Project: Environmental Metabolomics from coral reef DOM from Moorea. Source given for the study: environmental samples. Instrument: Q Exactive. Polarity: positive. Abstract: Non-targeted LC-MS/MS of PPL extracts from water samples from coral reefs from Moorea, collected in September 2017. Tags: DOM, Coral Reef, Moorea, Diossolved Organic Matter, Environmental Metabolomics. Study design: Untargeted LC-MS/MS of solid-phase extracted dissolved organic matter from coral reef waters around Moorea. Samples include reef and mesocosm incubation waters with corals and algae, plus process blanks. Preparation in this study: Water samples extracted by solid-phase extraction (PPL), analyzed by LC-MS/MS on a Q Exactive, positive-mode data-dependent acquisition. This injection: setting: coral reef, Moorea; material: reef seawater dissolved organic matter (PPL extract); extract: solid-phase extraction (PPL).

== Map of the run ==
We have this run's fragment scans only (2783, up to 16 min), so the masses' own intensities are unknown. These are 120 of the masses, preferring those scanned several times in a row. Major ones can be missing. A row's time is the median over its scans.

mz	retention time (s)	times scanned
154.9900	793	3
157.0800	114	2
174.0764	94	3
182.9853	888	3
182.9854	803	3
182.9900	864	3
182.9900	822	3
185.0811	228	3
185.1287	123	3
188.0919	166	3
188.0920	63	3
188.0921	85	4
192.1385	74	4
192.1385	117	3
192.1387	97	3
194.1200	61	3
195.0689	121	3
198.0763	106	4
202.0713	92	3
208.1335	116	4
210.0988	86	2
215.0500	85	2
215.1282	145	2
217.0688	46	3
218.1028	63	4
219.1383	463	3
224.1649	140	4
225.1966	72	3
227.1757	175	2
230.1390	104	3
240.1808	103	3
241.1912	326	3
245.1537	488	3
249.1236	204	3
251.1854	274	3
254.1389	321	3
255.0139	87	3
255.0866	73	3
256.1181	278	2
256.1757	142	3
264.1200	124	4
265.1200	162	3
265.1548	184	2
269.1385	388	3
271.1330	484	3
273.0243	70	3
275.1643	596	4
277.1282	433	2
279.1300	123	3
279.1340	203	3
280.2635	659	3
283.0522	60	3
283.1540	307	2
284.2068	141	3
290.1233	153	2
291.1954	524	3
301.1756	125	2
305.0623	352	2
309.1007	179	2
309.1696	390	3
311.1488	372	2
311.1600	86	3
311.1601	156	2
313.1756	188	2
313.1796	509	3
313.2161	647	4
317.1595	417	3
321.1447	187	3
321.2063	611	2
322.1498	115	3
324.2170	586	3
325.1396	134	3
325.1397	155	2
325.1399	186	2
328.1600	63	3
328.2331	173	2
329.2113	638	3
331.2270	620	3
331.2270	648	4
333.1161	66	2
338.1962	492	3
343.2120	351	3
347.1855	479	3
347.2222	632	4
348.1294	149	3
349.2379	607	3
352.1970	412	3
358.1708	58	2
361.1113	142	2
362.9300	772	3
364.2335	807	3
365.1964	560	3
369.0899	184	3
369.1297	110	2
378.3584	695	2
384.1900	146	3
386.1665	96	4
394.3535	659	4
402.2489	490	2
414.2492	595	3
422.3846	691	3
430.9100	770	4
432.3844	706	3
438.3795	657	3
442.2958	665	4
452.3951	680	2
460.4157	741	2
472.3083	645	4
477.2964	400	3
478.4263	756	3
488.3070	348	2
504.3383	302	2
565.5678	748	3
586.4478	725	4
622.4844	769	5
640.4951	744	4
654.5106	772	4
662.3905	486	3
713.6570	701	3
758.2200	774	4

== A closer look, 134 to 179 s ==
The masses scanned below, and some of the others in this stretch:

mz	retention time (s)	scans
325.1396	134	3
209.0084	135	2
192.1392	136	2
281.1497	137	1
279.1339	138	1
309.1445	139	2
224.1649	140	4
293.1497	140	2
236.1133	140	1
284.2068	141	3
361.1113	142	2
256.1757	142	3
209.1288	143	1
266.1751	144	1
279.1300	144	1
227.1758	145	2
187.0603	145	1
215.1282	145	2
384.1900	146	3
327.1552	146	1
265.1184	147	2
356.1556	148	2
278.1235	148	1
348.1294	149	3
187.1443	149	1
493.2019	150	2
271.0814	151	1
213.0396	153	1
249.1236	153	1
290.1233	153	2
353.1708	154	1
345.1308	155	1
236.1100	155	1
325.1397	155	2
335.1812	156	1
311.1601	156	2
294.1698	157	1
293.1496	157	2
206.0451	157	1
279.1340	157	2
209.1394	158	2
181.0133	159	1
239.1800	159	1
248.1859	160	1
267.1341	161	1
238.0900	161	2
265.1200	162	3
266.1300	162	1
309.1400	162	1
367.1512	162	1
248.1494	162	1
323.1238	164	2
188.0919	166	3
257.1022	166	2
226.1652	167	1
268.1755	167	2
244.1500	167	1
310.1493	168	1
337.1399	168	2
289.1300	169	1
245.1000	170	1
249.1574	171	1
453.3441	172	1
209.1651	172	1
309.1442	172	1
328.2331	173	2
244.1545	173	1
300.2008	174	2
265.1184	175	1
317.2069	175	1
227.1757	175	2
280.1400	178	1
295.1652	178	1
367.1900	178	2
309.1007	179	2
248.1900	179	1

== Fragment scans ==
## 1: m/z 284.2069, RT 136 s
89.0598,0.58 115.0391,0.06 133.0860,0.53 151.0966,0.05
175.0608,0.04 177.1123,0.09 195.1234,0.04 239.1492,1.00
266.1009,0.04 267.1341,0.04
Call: Tentatively 3,6,9,12,15-Pentaoxaheptadecan-1-ol, CCOCCOCCOCCOCCOCCO (C12H26O6, [M+NH4]+). Estimated probability 0.53. Class: Organooxygen compounds.
Annotated peaks: 89.0598 C4H9O2+; 115.0391 C5H7O3+; 133.0860 C6H13O3+; 151.0966 C6H15O4+; 195.1234 C8H19O5+ (C4H11NO lost); 239.1492 C10H23O6+ (C2H7N lost)
Chance of each structure for C12H26O6 [M+NH4]+: 3,6,9,12,15-Pentaoxaheptadecan-1-ol, CCOCCOCCOCCOCCOCCO, p=0.53; none of these, p=0.47

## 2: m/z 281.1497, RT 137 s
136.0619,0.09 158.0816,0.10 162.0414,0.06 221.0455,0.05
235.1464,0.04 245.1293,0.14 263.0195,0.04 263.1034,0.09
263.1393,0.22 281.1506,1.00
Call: Ion C14H21N2O4+, likely [M+H]+ of C14H20N2O4; structure open. Estimated probability 0.79.
Annotated peaks: 158.0816 C7H12NO3+; 245.1293 C14H17N2O2+ (2 H2O lost); 263.1393 C14H19N2O3+ (H2O lost); 281.1506 C14H21N2O4+ (precursor)

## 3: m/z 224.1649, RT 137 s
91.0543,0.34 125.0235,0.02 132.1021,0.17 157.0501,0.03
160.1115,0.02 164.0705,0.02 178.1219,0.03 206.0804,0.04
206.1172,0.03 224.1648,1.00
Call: Ion formula probably C13H22NO2+. Estimated probability 0.74.
Annotated peaks: 91.0543 C7H7+; 132.1021 C6H14NO2+ (C7H8 lost); 160.1115 C11H14N+; 178.1219 C11H16NO+ (C2H6O lost); 224.1648 C13H22NO2+ (precursor)

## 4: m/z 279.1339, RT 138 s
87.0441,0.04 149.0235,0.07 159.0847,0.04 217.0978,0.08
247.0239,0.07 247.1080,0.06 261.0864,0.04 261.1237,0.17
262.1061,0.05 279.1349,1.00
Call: Ion formula probably C14H19N2O4+. Estimated probability 0.54.
Annotated peaks: 87.0441 C4H7O2+; 149.0235 C8H5O3+; 217.0978 C12H13N2O2+ (C2H6O2 lost); 247.1080 C13H15N2O3+ (CH4O lost); 261.1237 C14H17N2O3+ (H2O lost); 279.1349 C14H19N2O4+ (precursor)

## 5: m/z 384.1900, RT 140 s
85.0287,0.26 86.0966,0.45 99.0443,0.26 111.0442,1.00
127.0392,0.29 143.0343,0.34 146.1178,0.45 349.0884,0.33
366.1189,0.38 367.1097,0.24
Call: Fragments with one fitting formula: 146.1178 C7H16NO2+, 143.0343 C6H7O4+, 127.0392 C6H7O3+, 111.0442 C6H7O2+, 99.0443 C5H7O2+, 86.0966 C5H12N+, 85.0287 C4H5O2+.

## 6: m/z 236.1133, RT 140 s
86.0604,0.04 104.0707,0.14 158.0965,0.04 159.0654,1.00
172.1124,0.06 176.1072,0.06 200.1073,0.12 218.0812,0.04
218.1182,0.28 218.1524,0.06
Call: Likely triacetin, CC(=O)OCC(COC(C)=O)OC(C)=O (C9H14O6, [M+NH4]+). Estimated probability 0.79.
Annotated peaks: 159.0654 C7H11O4+ (C2H7NO2 lost)
Chance of each structure for C9H14O6 [M+NH4]+: triacetin, CC(=O)OCC(COC(C)=O)OC(C)=O, p=0.79; 1,1-diacetyloxypropan-2-yl acetate, CC(=O)OC(C)C(OC(C)=O)OC(C)=O, p=0.04; none of these, p=0.17

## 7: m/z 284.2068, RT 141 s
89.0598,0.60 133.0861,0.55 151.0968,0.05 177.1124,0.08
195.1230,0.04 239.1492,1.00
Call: Tentatively 3,6,9,12,15-Pentaoxaheptadecan-1-ol, CCOCCOCCOCCOCCOCCO (C12H26O6, [M+NH4]+). Estimated probability 0.55. Class: Organooxygen compounds.
Annotated peaks: 89.0598 C4H9O2+; 133.0861 C6H13O3+; 151.0968 C6H15O4+; 239.1492 C10H23O6+ (C2H7N lost)
Chance of each structure for C12H26O6 [M+NH4]+: 3,6,9,12,15-Pentaoxaheptadecan-1-ol, CCOCCOCCOCCOCCOCCO, p=0.55; none of these, p=0.45

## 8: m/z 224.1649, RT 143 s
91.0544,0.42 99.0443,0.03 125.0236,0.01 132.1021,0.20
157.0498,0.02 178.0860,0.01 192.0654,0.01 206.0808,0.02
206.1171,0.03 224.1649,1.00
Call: Ion formula probably C13H22NO2+. Estimated probability 0.74. Class: Benzene and substituted derivatives.
Annotated peaks: 91.0544 C7H7+; 99.0443 C5H7O2+; 132.1021 C6H14NO2+ (C7H8 lost); 224.1649 C13H22NO2+ (precursor)

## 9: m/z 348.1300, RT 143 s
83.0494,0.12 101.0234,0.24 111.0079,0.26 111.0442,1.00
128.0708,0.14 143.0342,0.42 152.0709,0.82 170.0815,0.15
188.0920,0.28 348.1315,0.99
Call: Ranked ion formulas (unconfirmed): C14H22NO9+, score 0.53; C15H26NO4S2+, score 0.12. Assuming C14H22NO9+: fragment formulas: 188.0920 C8H14NO4+, 170.0815 C8H12NO3+, 152.0709 C8H10NO2+, 143.0342 C6H7O4+, 111.0442 C6H7O2+, 111.0079 C5H3O3+, 101.0234 C4H5O3+, 83.0494 C5H7O+.

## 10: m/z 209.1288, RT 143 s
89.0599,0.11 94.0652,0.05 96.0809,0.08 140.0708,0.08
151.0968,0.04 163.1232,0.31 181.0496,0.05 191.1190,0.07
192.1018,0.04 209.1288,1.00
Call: The ion is C11H17N2O2+. Estimated probability 0.99.
Annotated peaks: 94.0652 C6H8N+; 96.0809 C6H10N+; 140.0708 C7H10NO2+ (C4H7N lost); 163.1232 C10H15N2+ (CH2O2 lost); 191.1190 C11H15N2O+ (H2O lost); 192.1018 C11H14NO2+ (NH3 lost); 209.1288 C11H17N2O2+ (precursor)

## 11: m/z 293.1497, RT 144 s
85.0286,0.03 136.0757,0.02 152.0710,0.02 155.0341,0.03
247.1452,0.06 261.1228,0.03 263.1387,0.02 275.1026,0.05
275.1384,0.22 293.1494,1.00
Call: The ion is C15H21N2O4+. This scan alone may not settle the call. Estimated probability 0.93.
Annotated peaks: 85.0286 C4H5O2+; 136.0757 C8H10NO+; 152.0710 C8H10NO2+; 155.0341 C7H7O4+; 247.1452 C14H19N2O2+ (CH2O2 lost); 261.1228 C14H17N2O3+ (CH4O lost); 263.1387 C14H19N2O3+ (CH2O lost); 275.1384 C15H19N2O3+ (H2O lost); 293.1494 C15H21N2O4+ (precursor)
Chance of each structure for C15H20N2O4 [M+H]+: Epiderstatin, CC1CC(C)C(O)=NC1=CC(=O)CC1CC(=O)N=C(O)C1, p=0.21; CC1=C(N2CC(O)C3(CC4CCC(C3)N4)C2=O)COC1=O, p=0.04; none of these, p=0.75

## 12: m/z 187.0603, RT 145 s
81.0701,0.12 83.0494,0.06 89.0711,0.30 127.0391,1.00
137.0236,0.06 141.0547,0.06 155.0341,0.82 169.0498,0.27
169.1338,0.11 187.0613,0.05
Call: Ion C8H11O5+, likely [M+H]+ of C8H10O5; structure open. Estimated probability 0.92.
Annotated peaks: 81.0701 C6H9+; 83.0494 C5H7O+; 127.0391 C6H7O3+ (C2H4O2 lost); 137.0236 C7H5O3+; 141.0547 C7H9O3+ (CH2O2 lost); 155.0341 C7H7O4+ (CH4O lost); 169.0498 C8H9O4+ (H2O lost); 187.0613 C8H11O5+ (precursor)
Chance of each structure for C8H10O5 [M+H]+: 5,6-dimethoxybenzene-1,2,4-triol, COc1c(O)cc(O)c(O)c1OC, p=0.08; 3,6-dimethoxybenzene-1,2,4-triol, COc1cc(O)c(OC)c(O)c1O (in silico), p=0.07; 2,4-dimethoxybenzene-1,3,5-triol, COc1c(O)cc(O)c(OC)c1O, p=0.04; 4R-Talactone B, COC(=O)CC1=C(O)C(=O)OC1C, p=0.04; none of these, p=0.77

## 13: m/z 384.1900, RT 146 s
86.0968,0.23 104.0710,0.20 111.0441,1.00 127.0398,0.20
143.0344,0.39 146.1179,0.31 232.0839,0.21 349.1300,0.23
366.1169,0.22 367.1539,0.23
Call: Fragments with one fitting formula: 146.1179 C7H16NO2+, 143.0344 C6H7O4+, 111.0441 C6H7O2+, 104.0710 C4H10NO2+, 86.0968 C5H12N+.

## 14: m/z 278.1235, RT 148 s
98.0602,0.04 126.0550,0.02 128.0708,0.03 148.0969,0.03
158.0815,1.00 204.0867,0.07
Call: Ion C11H20NO7+, likely [M+H]+ of C11H19NO7; structure open. Estimated probability 0.97. Class: Carboxylic acids and derivatives.
Annotated peaks: 158.0815 C7H12NO3+; 204.0867 C8H14NO5+ (C3H6O2 lost)

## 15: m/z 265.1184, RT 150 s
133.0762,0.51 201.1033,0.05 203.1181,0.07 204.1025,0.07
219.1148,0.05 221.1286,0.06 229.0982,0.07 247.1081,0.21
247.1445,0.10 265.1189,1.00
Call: Ion C13H17N2O4+, likely [M+H]+ of C13H16N2O4; structure open. This scan alone may not settle the call. Estimated probability 0.79.
Annotated peaks: 133.0762 C8H9N2+; 201.1033 C12H13N2O+ (CH2O2 + H2O lost); 203.1181 C12H15N2O+ (CH2O3 lost); 204.1025 C12H14NO2+ (CH3NO2 lost); 221.1286 C12H17N2O2+ (CO2 lost); 229.0982 C13H13N2O2+ (2 H2O lost); 247.1081 C13H15N2O3+ (H2O lost); 265.1189 C13H17N2O4+ (precursor)

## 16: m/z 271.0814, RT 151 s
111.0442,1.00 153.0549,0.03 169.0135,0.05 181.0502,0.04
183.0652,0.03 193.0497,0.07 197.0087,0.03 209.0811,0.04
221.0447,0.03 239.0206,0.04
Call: Ion C12H15O7+, likely [M+H]+ of C12H14O7; structure open. Estimated probability 0.86.
Annotated peaks: 111.0442 C6H7O2+; 169.0135 C7H5O5+; 193.0497 C10H9O4+ (C2H6O3 lost); 209.0811 C11H13O4+ (CH2O3 lost)

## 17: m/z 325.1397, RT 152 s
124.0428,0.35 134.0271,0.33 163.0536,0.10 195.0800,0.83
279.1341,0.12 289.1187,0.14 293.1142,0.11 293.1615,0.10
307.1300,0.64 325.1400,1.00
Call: Ion C15H21N2O6+, likely [M+H]+ of C15H20N2O6; structure open. Estimated probability 0.86.
Annotated peaks: 163.0536 C13H7+; 195.0800 C14H11O+; 279.1341 C14H19N2O4+ (CH2O2 lost); 289.1187 C15H17N2O4+ (2 H2O lost); 293.1142 C14H17N2O5+ (CH4O lost); 307.1300 C15H19N2O5+ (H2O lost); 325.1400 C15H21N2O6+ (precursor)

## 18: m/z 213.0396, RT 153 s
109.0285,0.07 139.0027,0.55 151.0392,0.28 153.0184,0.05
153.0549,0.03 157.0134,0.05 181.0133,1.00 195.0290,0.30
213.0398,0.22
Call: The ion is C9H9O6+. Estimated probability 1.00.
Annotated peaks: 109.0285 C6H5O2+; 151.0392 C8H7O3+ (CH2O3 lost); 153.0184 C7H5O4+ (C2H4O2 lost); 157.0134 C6H5O5+ (C3H4O lost); 181.0133 C8H5O5+ (CH4O lost); 195.0290 C9H7O5+ (H2O lost); 213.0398 C9H9O6+ (precursor)

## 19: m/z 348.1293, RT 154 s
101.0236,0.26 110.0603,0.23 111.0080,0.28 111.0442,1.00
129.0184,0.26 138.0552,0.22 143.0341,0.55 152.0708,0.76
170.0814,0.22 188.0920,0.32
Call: Ion formula probably C14H22NO9+. Estimated probability 0.89.
Annotated peaks: 101.0236 C4H5O3+; 110.0603 C6H8NO+; 111.0080 C5H3O3+; 111.0442 C6H7O2+; 129.0184 C5H5O4+; 138.0552 C7H8NO2+; 143.0341 C6H7O4+; 152.0708 C8H10NO2+; 170.0814 C8H12NO3+; 188.0920 C8H14NO4+

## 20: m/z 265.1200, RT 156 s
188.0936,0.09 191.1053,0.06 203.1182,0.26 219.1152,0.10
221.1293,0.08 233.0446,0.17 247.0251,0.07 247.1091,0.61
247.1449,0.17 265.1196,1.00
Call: Losses from the precursor: H2O to 247.1091, CO2 to 221.1293, CH2O2 to 219.1152.

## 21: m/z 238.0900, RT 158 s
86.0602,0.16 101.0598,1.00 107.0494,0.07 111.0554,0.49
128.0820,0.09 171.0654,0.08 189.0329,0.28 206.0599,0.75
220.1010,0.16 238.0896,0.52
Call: Fragments with one fitting formula: 128.0820 C5H10N3O+, 111.0554 C5H7N2O+, 107.0494 C7H7O+, 101.0598 C5H9O2+, 86.0602 C4H8NO+.

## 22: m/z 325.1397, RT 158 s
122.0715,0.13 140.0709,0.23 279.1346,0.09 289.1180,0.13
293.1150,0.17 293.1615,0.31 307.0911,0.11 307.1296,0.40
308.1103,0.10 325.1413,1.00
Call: The ion is C15H21N2O6+. This scan alone may not settle the call.

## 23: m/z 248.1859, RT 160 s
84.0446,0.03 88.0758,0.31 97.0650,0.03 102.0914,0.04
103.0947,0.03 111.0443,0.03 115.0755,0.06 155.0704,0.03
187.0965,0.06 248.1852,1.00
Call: The ion is C12H26NO4+. Estimated probability 0.91.
Annotated peaks: 97.0650 C6H9O+; 111.0443 C6H7O2+; 115.0755 C6H11O2+; 248.1852 C12H26NO4+ (precursor)

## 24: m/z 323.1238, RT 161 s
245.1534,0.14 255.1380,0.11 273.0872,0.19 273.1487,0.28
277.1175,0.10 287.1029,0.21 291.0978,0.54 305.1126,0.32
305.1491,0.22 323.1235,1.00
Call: Ion formula probably C15H19N2O6+. Estimated probability 0.72.
Annotated peaks: 273.0872 C14H13N2O4+; 287.1029 C15H15N2O4+ (2 H2O lost); 291.0978 C14H15N2O5+ (CH4O lost); 305.1126 C15H17N2O5+ (H2O lost); 323.1235 C15H19N2O6+ (precursor)

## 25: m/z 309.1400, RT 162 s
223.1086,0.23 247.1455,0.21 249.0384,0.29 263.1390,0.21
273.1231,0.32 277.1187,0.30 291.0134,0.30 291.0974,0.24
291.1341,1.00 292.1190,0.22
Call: Unassigned.

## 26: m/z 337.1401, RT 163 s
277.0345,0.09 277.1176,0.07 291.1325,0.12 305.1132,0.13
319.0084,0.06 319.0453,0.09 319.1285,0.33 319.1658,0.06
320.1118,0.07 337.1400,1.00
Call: Ion C16H21N2O6+, likely [M+H]+ of C16H20N2O6; structure open. Estimated probability 0.80.
Annotated peaks: 305.1132 C15H17N2O5+ (CH4O lost); 319.1285 C16H19N2O5+ (H2O lost); 337.1400 C16H21N2O6+ (precursor)

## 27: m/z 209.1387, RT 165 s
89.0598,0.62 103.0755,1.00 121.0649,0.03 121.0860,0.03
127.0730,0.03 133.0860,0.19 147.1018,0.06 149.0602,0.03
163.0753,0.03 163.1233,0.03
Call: Likely COCCOCCOCCOCCO (C9H20O5, [M+H]+). Estimated probability 0.81. Class: Organooxygen compounds.
Annotated peaks: 89.0598 C4H9O2+; 103.0755 C5H11O2+ (piece *CCOCCOC); 133.0860 C6H13O3+ (C3H8O2 lost); 147.1018 C7H15O3+ (piece *CCOCCOCCOC)
Chance of each structure for C9H20O5 [M+H]+: COCCOCCOCCOCCO, p=0.81; none of these, p=0.19

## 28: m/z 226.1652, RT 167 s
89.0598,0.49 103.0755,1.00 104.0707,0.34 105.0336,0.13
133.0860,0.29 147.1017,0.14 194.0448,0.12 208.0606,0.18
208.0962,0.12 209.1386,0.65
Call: The ion is C9H24NO5+. Estimated probability 1.00. Class: Organooxygen compounds.
Annotated peaks: 89.0598 C4H9O2+; 103.0755 C5H11O2+; 133.0860 C6H13O3+; 147.1017 C7H15O3+; 209.1386 C9H21O5+ (NH3 lost)

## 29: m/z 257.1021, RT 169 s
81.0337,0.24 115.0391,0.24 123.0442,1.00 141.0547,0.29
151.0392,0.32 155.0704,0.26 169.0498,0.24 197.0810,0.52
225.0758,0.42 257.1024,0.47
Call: The ion is C12H17O6+. Estimated probability 0.99.
Annotated peaks: 81.0337 C5H5O+; 115.0391 C5H7O3+; 123.0442 C7H7O2+; 141.0547 C7H9O3+; 151.0392 C8H7O3+; 155.0704 C8H11O3+; 169.0498 C8H9O4+ (C4H8O2 lost); 197.0810 C10H13O4+ (C2H4O2 lost); 225.0758 C11H13O5+ (CH4O lost); 257.1024 C12H17O6+ (precursor)

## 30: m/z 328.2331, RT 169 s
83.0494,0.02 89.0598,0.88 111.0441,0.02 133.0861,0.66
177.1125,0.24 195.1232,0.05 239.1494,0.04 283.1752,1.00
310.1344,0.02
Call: Tentatively CCOCCOCCOCCOCCOCCOCCO (C14H30O7, [M+NH4]+). Estimated probability 0.63. Class: Organooxygen compounds.
Annotated peaks: 89.0598 C4H9O2+; 133.0861 C6H13O3+; 177.1125 C8H17O4+; 195.1232 C8H19O5+; 239.1494 C10H23O6+ (C4H11NO lost); 283.1752 C12H27O7+ (C2H7N lost)
Chance of each structure for C14H30O7 [M+NH4]+: CCOCCOCCOCCOCCOCCOCCO, p=0.63; none of these, p=0.37

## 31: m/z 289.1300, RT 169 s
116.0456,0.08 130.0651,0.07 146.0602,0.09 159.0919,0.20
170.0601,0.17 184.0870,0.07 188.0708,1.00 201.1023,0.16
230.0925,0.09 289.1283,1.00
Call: Ion C14H17N4O3+, likely [M+H]+ of C14H16N4O3; structure open. Estimated probability 0.94. Class: Carboxylic acids and derivatives.
Annotated peaks: 116.0456 C3H6N3O2+; 130.0651 C9H8N+; 146.0602 C9H8NO+; 159.0919 C10H11N2+; 170.0601 C11H8NO+; 184.0870 C11H10N3+; 188.0708 C11H10NO2+; 201.1023 C12H13N2O+ (C2H4N2O2 lost); 230.0925 C12H12N3O2+ (C2H5NO lost); 289.1283 C14H17N4O3+ (precursor)

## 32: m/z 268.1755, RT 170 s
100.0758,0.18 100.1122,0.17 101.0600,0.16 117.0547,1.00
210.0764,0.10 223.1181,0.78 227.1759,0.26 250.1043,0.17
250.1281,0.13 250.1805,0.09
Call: Ion formula probably C11H26NO6+. Estimated probability 0.67.
Annotated peaks: 101.0600 C5H9O2+; 117.0547 C5H9O3+; 223.1181 C9H19O6+ (C2H7N lost)

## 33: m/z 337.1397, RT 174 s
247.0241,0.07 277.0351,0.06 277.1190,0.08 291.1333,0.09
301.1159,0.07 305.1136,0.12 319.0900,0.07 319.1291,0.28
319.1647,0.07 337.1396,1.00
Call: Ion C16H21N2O6+, likely [M+H]+ of C16H20N2O6; structure open. Estimated probability 0.80.
Annotated peaks: 277.1190 C14H17N2O4+ (C2H4O2 lost); 291.1333 C15H19N2O4+ (CH2O2 lost); 305.1136 C15H17N2O5+ (CH4O lost); 319.1291 C16H19N2O5+ (H2O lost); 337.1396 C16H21N2O6+ (precursor)

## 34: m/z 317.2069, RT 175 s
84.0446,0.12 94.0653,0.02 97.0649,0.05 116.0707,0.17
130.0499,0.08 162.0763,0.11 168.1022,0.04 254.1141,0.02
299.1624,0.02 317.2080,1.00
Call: The ion is C15H29N2O5+. Estimated probability 0.91.
Annotated peaks: 84.0446 C4H6NO+; 94.0653 C6H8N+; 97.0649 C6H9O+; 116.0707 C5H10NO2+; 130.0499 C5H8NO3+; 162.0763 C6H12NO4+; 168.1022 C9H14NO2+; 317.2080 C15H29N2O5+ (precursor)

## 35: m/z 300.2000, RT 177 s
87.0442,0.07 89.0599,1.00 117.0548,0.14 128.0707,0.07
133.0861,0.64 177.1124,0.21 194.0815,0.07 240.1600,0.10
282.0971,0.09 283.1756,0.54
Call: Fragments with one fitting formula: 128.0707 C6H10NO2+, 89.0599 C4H9O2+, 87.0442 C4H7O2+.

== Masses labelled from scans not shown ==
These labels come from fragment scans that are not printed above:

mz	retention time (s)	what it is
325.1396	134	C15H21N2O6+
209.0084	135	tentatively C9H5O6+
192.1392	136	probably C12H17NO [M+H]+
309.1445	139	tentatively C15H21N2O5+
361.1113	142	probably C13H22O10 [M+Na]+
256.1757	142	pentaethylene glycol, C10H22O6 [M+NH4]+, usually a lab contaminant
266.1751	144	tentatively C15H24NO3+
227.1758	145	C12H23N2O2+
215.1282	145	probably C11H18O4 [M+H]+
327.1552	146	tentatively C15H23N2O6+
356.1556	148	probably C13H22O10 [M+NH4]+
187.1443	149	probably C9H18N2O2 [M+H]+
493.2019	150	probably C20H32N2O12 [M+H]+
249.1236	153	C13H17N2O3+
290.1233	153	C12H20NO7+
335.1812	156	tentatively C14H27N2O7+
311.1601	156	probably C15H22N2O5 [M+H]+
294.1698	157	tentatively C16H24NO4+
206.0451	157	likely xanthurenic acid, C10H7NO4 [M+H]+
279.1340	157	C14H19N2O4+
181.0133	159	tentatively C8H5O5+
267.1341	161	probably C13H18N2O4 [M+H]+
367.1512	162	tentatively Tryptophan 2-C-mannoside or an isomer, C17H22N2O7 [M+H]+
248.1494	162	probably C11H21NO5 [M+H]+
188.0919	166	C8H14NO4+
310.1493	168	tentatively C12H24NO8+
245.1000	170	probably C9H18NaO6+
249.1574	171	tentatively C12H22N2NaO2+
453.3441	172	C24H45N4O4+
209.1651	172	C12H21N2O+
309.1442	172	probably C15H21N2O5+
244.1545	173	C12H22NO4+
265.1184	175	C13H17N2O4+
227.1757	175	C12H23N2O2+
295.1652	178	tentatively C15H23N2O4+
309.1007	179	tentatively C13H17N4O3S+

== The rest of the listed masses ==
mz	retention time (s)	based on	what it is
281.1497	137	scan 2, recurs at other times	probably C14H20N2O4 [M+H]+ (perhaps background, or a peak's tail)
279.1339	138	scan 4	tentatively C14H19N2O4+
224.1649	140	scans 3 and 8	tentatively C13H22NO2+
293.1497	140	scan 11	probably C15H21N2O4+
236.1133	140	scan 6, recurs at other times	likely triacetin, C9H14O6 [M+NH4]+ (perhaps background, or a peak's tail)
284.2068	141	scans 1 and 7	tentatively 3,6,9,12,15-Pentaoxaheptadecan-1-ol, C12H26O6 [M+NH4]+, usually a lab contaminant
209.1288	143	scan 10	C11H17N2O2+
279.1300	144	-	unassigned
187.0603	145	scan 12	probably C8H10O5 [M+H]+
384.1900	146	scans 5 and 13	unassigned
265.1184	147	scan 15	probably C13H16N2O4 [M+H]+
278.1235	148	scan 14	probably C11H19NO7 [M+H]+
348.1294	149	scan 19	tentatively C14H22NO9+
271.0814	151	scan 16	probably C12H14O7 [M+H]+
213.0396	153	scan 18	C9H9O6+
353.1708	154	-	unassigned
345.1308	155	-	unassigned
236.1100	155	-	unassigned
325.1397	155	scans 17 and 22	probably C15H20N2O6 [M+H]+
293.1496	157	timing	probably [M+H-H2O]+ of the molecule that gives 311.1601 (C15H22N2O5)
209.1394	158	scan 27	likely COCCOCCOCCOCCO, C9H20O5 [M+H]+, usually a lab contaminant
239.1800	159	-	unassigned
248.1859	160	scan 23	C12H26NO4+
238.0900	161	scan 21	unassigned
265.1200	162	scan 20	unassigned
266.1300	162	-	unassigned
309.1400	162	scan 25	unassigned
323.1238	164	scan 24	tentatively C15H19N2O6+
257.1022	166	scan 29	C12H17O6+
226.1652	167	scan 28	C9H24NO5+, in a PEG-type series, so probably a contaminant
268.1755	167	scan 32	tentatively C11H26NO6+
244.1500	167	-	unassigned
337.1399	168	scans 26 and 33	probably C16H20N2O6 [M+H]+
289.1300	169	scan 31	probably C14H16N4O3 [M+H]+
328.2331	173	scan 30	tentatively CCOCCOCCOCCOCCOCCOCCO, C14H30O7 [M+NH4]+, usually a lab contaminant
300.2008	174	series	likely an ethoxylated polymer, in a series 44.026 Da apart in neutral mass
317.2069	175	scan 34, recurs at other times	C15H29N2O5+ (perhaps background, or a peak's tail)
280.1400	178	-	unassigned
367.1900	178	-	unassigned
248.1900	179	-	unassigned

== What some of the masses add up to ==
- At 156 s, 2 masses probably come from one molecule, C15H22N2O5: 311.1601 [M+H]+ and 293.1496 [M+H-H2O]+.